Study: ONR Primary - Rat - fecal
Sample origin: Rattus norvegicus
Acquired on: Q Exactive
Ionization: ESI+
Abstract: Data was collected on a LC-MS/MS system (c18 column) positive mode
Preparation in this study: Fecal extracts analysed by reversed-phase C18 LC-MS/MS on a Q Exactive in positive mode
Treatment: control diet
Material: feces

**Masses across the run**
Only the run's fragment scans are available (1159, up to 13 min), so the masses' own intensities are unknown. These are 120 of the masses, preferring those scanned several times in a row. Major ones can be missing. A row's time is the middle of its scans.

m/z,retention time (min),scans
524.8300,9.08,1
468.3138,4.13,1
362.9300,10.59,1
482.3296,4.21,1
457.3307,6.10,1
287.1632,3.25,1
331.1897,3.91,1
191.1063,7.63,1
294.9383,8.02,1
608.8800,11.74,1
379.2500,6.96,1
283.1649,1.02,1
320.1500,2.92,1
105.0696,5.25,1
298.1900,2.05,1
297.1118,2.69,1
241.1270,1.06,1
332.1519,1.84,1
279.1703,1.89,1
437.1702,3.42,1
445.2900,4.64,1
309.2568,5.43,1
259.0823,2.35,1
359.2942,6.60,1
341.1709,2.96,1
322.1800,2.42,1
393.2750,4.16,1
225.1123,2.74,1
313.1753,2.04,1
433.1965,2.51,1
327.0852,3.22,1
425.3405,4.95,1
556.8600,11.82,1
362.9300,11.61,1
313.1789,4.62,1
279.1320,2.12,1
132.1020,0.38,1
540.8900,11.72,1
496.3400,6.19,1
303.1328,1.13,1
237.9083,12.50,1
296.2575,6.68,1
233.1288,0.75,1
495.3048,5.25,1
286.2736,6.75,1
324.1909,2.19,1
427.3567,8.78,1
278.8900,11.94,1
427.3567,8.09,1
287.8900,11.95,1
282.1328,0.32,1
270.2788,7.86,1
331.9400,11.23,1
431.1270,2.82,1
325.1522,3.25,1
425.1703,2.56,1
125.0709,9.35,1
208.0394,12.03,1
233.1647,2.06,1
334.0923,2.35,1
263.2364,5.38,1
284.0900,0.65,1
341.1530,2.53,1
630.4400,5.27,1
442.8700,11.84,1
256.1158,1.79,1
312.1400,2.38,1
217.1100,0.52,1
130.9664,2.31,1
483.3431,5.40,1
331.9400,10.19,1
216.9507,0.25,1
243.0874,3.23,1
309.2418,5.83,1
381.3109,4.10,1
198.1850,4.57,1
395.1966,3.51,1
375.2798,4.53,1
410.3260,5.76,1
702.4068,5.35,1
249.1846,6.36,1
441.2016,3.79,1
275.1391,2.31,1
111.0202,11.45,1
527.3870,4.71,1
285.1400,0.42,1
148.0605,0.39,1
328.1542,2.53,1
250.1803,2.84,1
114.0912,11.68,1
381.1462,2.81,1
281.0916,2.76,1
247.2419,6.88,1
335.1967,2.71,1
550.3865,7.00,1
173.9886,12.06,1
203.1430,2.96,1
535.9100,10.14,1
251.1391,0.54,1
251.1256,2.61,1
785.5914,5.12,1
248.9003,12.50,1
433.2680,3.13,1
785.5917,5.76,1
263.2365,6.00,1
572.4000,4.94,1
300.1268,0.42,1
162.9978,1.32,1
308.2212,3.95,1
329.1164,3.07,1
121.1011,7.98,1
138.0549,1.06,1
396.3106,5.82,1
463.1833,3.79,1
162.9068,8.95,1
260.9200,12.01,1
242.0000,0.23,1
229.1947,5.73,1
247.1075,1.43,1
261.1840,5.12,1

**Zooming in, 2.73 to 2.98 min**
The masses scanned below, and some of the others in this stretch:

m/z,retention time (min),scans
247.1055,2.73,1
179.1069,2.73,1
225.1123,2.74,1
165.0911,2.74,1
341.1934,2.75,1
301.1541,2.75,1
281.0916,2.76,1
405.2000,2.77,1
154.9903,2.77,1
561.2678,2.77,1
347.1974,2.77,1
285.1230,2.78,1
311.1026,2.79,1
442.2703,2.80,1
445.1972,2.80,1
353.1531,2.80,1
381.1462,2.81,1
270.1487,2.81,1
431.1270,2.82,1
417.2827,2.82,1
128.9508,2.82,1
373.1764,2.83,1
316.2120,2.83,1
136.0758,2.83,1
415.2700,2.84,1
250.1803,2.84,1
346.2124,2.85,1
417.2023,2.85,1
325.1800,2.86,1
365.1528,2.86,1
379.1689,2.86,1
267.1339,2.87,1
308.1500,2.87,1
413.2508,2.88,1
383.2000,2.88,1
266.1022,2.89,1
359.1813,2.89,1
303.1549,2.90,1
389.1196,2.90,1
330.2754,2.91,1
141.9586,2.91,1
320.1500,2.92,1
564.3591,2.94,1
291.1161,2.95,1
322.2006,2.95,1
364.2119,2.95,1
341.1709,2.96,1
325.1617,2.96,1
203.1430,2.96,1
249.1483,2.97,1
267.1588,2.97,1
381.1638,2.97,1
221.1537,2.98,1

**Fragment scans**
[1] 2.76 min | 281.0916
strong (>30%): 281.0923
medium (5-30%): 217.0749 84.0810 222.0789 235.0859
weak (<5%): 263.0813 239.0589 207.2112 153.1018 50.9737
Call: Composition C16H13N2O3+; not identified further. A better scan would help confirm this.

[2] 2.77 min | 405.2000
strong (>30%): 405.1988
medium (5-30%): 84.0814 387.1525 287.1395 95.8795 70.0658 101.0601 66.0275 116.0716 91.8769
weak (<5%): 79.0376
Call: Small ions: 116.0716 C5H10NO2+, 101.0601 C5H9O2+, 84.0814 C5H10N+, 70.0658 C4H8N+. Commonly read as 84.0814 (lysine or pipecolate immonium), 70.0658 (proline immonium), though other structures fit.

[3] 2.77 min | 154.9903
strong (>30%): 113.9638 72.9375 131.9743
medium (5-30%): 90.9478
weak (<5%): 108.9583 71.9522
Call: Likely inorganic or metal-containing ion. Estimated probability 0.80.

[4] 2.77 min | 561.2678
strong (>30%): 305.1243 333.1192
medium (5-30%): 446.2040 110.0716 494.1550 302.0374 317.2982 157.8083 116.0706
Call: Ion formula probably C29H38N4NaO6+. This ion alone may not settle the call. Estimated probability 0.52.
Peak formulas, by exact mass: 110.0716: C5H8N3+; 116.0706: C5H10NO2+; 302.0374: C11H9N3NaO6+; 305.1243: C14H17N4O4+; 333.1192: C15H17N4O5+; 446.2040: C24H29N3NaO4+

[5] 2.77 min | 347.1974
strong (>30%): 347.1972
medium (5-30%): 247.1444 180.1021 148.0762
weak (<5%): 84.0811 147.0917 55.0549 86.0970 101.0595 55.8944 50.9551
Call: Ion formula probably C19H27N2O4+. Estimated probability 0.63.
Peak formulas, by exact mass: 55.0549: C4H7+; 84.0811: C5H10N+; 86.0970: C5H12N+; 101.0595: C5H9O2+; 147.0917: C9H11N2+; 148.0762: C9H10NO+; 180.1021: C10H14NO2+; 247.1444: C14H19N2O2+; 347.1972: C19H27N2O4+ precursor

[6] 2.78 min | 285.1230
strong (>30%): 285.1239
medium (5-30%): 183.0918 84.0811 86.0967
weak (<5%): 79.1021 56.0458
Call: Likely formula C16H16N2O3 ([M+H]+, ion C16H17N2O3+). Estimated probability 0.74.
Peak formulas, by exact mass: 84.0811: C5H10N+; 183.0918: C12H11N2+; 285.1239: C16H17N2O3+ precursor

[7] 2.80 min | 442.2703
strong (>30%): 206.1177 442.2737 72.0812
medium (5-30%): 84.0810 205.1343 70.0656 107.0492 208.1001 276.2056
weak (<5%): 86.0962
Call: Small ions: 84.0810 C5H10N+, 72.0812 C4H10N+, 70.0656 C4H8N+. Commonly read as 84.0810 (lysine or pipecolate immonium), though other structures fit. Formula candidates: C25H36N3O4+ 0.45.

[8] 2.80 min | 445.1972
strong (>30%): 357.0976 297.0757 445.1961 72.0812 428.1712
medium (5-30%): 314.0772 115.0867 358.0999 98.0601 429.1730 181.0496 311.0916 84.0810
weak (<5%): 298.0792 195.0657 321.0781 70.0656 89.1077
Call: Losses from the precursor: NH3 to 428.1712. Formula candidates: C23H29N2O7+ 0.85. Assuming C23H29N2O7+: peaks explained: 428.1712 C23H26NO7+, 357.0976 C19H17O7+, 311.0916 C18H15O5+, 297.0757 C17H13O5+, 181.0496 C9H9O4+, 115.0867 C5H11N2O+, 98.0601 C5H8NO+, 84.0810 C5H10N+, 72.0812 C4H10N+.

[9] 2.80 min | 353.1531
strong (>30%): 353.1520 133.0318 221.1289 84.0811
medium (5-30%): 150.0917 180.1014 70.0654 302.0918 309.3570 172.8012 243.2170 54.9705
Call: Small ions: 150.0917 C9H12NO+, 84.0811 C5H10N+, 70.0654 C4H8N+. Commonly read as 84.0811 (lysine or pipecolate immonium), though other structures fit. Formula candidates: C17H25N2O4S+ 0.32.

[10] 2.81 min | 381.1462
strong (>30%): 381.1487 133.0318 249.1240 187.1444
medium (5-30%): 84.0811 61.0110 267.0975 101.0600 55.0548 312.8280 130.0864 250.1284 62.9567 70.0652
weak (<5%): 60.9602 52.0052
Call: Small ions: 130.0864 C6H12NO2+, 101.0600 C5H9O2+, 84.0811 C5H10N+, 70.0652 C4H8N+, 55.0548 C4H7+. Commonly read as 84.0811 (lysine or pipecolate immonium), though other structures fit.

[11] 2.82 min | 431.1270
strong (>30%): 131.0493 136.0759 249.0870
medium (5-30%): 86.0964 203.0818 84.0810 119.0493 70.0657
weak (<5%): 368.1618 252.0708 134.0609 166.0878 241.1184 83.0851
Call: Formula candidates: C21H23N2O6S+ 0.72; C17H23N2O11+ 0.24. The first would be C21H22N2O6S as [M+H]+. Assuming C21H23N2O6S+: fragments: 249.0870 C12H13N2O4+, 203.0818 C11H11N2O2+, 136.0759 C8H10NO+, 134.0609 C8H8NO+, 131.0493 C9H7O+, 119.0493 C8H7O+, 86.0964 C5H12N+, 84.0810 C5H10N+, 70.0657 C4H8N+.

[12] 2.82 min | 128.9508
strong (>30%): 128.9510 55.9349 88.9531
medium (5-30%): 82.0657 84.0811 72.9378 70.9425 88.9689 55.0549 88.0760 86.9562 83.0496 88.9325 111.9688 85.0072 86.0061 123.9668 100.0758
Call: Likely inorganic or metal-containing ion. Estimated probability 0.80.

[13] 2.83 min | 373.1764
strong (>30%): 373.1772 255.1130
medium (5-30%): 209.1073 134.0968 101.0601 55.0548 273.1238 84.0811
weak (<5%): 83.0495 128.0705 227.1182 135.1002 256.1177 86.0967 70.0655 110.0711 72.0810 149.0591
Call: Small ions: 134.0968 C9H12N+, 101.0601 C5H9O2+, 86.0967 C5H12N+, 84.0811 C5H10N+, 83.0495 C5H7O+, 70.0655 C4H8N+, 55.0548 C4H7+. Commonly read as 84.0811 (lysine or pipecolate immonium), though other structures fit. Formula candidates: C20H25N2O5+ 0.27.

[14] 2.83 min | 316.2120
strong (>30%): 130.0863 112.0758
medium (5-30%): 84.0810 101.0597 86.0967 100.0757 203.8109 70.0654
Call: Formula candidates: C16H30NO5+ 0.88. The first would be C16H29NO5 as [M+H]+. Assuming C16H30NO5+: fragments: 130.0863 C6H12NO2+, 112.0758 C6H10NO+, 101.0597 C5H9O2+, 100.0757 C5H10NO+, 86.0967 C5H12N+, 84.0810 C5H10N+, 70.0654 C4H8N+.

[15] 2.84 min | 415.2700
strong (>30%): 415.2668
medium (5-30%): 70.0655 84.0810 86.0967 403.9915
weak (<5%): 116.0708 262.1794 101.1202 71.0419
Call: Small ions: 116.0708 C5H10NO2+, 86.0967 C5H12N+, 84.0810 C5H10N+, 70.0655 C4H8N+. Commonly read as 86.0967 (leucine or isoleucine immonium), 84.0810 (lysine or pipecolate immonium), 70.0655 (proline immonium), though other structures fit. Formula candidates: C23H35N4O3+ 0.25.

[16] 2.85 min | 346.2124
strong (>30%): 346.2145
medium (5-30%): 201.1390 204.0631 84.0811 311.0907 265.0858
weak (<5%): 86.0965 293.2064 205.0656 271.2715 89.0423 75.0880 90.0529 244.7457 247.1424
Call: Ion formula probably C19H28N3O3+. This ion alone may not settle the call.

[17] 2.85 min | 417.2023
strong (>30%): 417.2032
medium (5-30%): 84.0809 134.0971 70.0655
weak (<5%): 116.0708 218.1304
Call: Likely formula C22H28N2O6 ([M+H]+, ion C22H29N2O6+). A better scan would help confirm this. Estimated probability 0.89.
Peak formulas, by exact mass: 70.0655: C4H8N+; 84.0809: C5H10N+; 116.0708: C5H10NO2+; 134.0971: C9H12N+; 218.1304: C14H18O2+•; 417.2032: C22H29N2O6+ precursor
Structure candidates for C22H28N2O6 [M+H]+, most likely first: O=C(CCc1ccc(O)c(O)c1)NCCCCNC(=O)CCc1ccc(O)c(O)c1 (in silico) 0.16; O=C(CCc1ccc(O)cc1O)NCCCCNC(=O)CCc1ccc(O)cc1O 0.04; something else 0.80

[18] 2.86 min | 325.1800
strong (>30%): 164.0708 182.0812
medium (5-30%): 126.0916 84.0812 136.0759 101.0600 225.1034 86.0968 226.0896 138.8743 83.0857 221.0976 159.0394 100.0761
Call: Small ions: 136.0759 C8H10NO+, 126.0916 C7H12NO+, 101.0600 C5H9O2+, 100.0761 C5H10NO+, 86.0968 C5H12N+, 84.0812 C5H10N+, 83.0857 C6H11+.

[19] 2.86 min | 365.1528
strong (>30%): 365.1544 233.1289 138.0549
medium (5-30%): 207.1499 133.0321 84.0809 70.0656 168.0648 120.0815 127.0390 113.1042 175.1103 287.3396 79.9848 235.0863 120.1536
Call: Formula candidates: C18H25N2O4S+ 0.56. The first would be C18H24N2O4S as [M+H]+. Assuming C18H25N2O4S+: peaks explained: 235.0863 C15H11N2O+, 233.1289 C13H17N2O2+, 207.1499 C12H19N2O+, 168.0648 C8H10NO3+, 138.0549 C7H8NO2+, 133.0321 C5H9O2S+, 127.0390 C6H7O3+, 120.0815 C8H10N+, 84.0809 C5H10N+, 70.0656 C4H8N+.

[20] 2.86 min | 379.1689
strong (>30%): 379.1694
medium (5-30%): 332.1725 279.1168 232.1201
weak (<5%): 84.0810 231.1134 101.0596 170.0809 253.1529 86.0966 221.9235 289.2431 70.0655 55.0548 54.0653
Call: Small ions: 86.0966 C5H12N+, 84.0810 C5H10N+, 70.0655 C4H8N+, 55.0548 C4H7+. Commonly read as 84.0810 (lysine or pipecolate immonium), though other structures fit. Formula candidates: C19H27N2O4S+ 0.18.

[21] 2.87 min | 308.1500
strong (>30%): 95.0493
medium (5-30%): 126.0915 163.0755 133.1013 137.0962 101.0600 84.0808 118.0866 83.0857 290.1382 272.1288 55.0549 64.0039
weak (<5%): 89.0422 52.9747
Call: Ion formula probably C16H22NO5+. Estimated probability 0.59.
Peak formulas, by exact mass: 55.0549: C4H7+; 83.0857: C6H11+; 84.0808: C5H10N+; 95.0493: C6H7O+; 101.0600: C5H9O2+; 118.0866: C5H12NO2+; 126.0915: C7H12NO+; 133.1013: C10H13+; 137.0962: C9H13O+; 163.0755: C10H11O2+; 272.1288: C16H18NO3+ loss of 2 H2O; 290.1382: C16H20NO4+ loss of H2O

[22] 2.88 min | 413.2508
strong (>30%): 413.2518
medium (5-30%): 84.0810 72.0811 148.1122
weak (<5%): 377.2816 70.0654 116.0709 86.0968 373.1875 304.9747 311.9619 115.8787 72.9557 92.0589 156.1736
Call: Small ions: 148.1122 C10H14N+, 116.0709 C5H10NO2+, 86.0968 C5H12N+, 84.0810 C5H10N+, 72.0811 C4H10N+, 70.0654 C4H8N+. Commonly read as 86.0968 (leucine or isoleucine immonium), 84.0810 (lysine or pipecolate immonium), 70.0654 (proline immonium), though other structures fit.

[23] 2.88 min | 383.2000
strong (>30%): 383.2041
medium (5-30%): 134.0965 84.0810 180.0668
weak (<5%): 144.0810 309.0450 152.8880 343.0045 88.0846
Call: Small ions: 144.0810 C10H10N+, 134.0965 C9H12N+, 84.0810 C5H10N+. Commonly read as 84.0810 (lysine or pipecolate immonium), though other structures fit.

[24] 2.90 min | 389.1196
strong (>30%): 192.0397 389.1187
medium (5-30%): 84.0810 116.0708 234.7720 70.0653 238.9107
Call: Small ions: 116.0708 C5H10NO2+, 84.0810 C5H10N+, 70.0653 C4H8N+. Commonly read as 84.0810 (lysine or pipecolate immonium), though other structures fit.

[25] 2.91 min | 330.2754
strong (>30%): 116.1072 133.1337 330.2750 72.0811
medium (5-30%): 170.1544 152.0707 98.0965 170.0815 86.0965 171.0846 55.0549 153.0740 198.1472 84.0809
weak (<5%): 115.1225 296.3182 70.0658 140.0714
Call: Likely formula C17H35N3O3 ([M+H]+, ion C17H36N3O3+). Estimated probability 0.85. Class: Carboxylic acids and derivatives.
Peak formulas, by exact mass: 55.0549: C4H7+; 72.0811: C4H10N+; 84.0809: C5H10N+; 86.0965: C5H12N+; 98.0965: C6H12N+; 115.1225: C6H15N2+; 116.1072: C6H14NO+; 133.1337: C6H17N2O+; 152.0707: C8H10NO2+; 170.0815: C8H12NO3+; 170.1544: C10H20NO+; 330.2750: C17H36N3O3+ precursor

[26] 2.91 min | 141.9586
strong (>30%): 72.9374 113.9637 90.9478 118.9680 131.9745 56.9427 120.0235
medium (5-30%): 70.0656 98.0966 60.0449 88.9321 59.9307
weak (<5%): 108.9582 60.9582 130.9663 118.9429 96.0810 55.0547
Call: Likely inorganic or metal-containing ion. Estimated probability 0.80.

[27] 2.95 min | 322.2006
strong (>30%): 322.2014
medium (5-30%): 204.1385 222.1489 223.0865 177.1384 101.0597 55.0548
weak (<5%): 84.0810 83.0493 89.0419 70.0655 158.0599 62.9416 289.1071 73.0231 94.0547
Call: Ion formula probably C18H28NO4+. A better scan would help confirm this. Estimated probability 0.73.
Peak formulas, by exact mass: 55.0548: C4H7+; 70.0655: C4H8N+; 83.0493: C5H7O+; 84.0810: C5H10N+; 101.0597: C5H9O2+; 158.0599: C10H8NO+; 204.1385: C13H18NO+; 222.1489: C13H20NO2+; 322.2014: C18H28NO4+ precursor

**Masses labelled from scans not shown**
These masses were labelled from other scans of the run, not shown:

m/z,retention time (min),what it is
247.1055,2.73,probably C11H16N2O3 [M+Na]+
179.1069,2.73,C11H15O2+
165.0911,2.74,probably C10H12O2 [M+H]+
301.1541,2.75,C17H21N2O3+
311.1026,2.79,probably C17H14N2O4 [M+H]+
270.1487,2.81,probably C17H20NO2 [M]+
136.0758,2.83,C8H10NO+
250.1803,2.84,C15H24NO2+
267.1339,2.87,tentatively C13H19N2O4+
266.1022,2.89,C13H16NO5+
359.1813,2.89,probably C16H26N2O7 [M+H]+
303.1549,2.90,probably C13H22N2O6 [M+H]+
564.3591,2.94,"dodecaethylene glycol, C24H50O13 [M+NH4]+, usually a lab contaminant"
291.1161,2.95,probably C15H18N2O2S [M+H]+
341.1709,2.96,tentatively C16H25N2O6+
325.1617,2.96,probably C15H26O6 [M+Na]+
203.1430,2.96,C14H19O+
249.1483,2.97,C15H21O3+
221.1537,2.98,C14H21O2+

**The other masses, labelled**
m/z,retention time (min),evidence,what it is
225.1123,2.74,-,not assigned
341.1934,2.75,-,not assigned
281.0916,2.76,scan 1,probably C16H13N2O3+
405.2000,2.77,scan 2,not assigned
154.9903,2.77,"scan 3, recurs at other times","probably an inorganic or metal-containing ion (perhaps background, or a peak's tail)"
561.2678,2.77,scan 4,tentatively C29H38N4NaO6+
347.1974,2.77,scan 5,tentatively C19H27N2O4+
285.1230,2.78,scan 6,probably C16H16N2O3 [M+H]+
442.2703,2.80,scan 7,not assigned
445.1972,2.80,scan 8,not assigned
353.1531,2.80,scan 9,not assigned
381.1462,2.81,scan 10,not assigned
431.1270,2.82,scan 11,not assigned
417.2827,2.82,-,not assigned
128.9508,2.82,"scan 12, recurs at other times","probably an inorganic or metal-containing ion (perhaps background, or a peak's tail)"
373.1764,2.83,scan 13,not assigned
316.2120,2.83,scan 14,not assigned
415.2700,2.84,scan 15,not assigned
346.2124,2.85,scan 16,tentatively C19H28N3O3+
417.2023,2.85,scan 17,probably C22H28N2O6 [M+H]+
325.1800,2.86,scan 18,not assigned
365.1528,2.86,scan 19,not assigned
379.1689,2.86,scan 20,not assigned
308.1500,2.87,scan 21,tentatively C16H22NO5+
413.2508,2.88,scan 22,not assigned
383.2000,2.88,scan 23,not assigned
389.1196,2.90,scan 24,not assigned
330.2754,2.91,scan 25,probably C17H35N3O3 [M+H]+
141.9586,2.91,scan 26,probably an inorganic or metal-containing ion
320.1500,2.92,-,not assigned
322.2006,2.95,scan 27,tentatively C18H28NO4+
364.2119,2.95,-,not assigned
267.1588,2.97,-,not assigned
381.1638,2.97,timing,probably [M+Na]+ of the molecule that gives 359.1813 (C16H26N2O7)

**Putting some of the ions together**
- At 2.89 min, 2 masses probably come from one molecule, C16H26N2O7: 359.1813 [M+H]+ and 381.1638 [M+Na]+.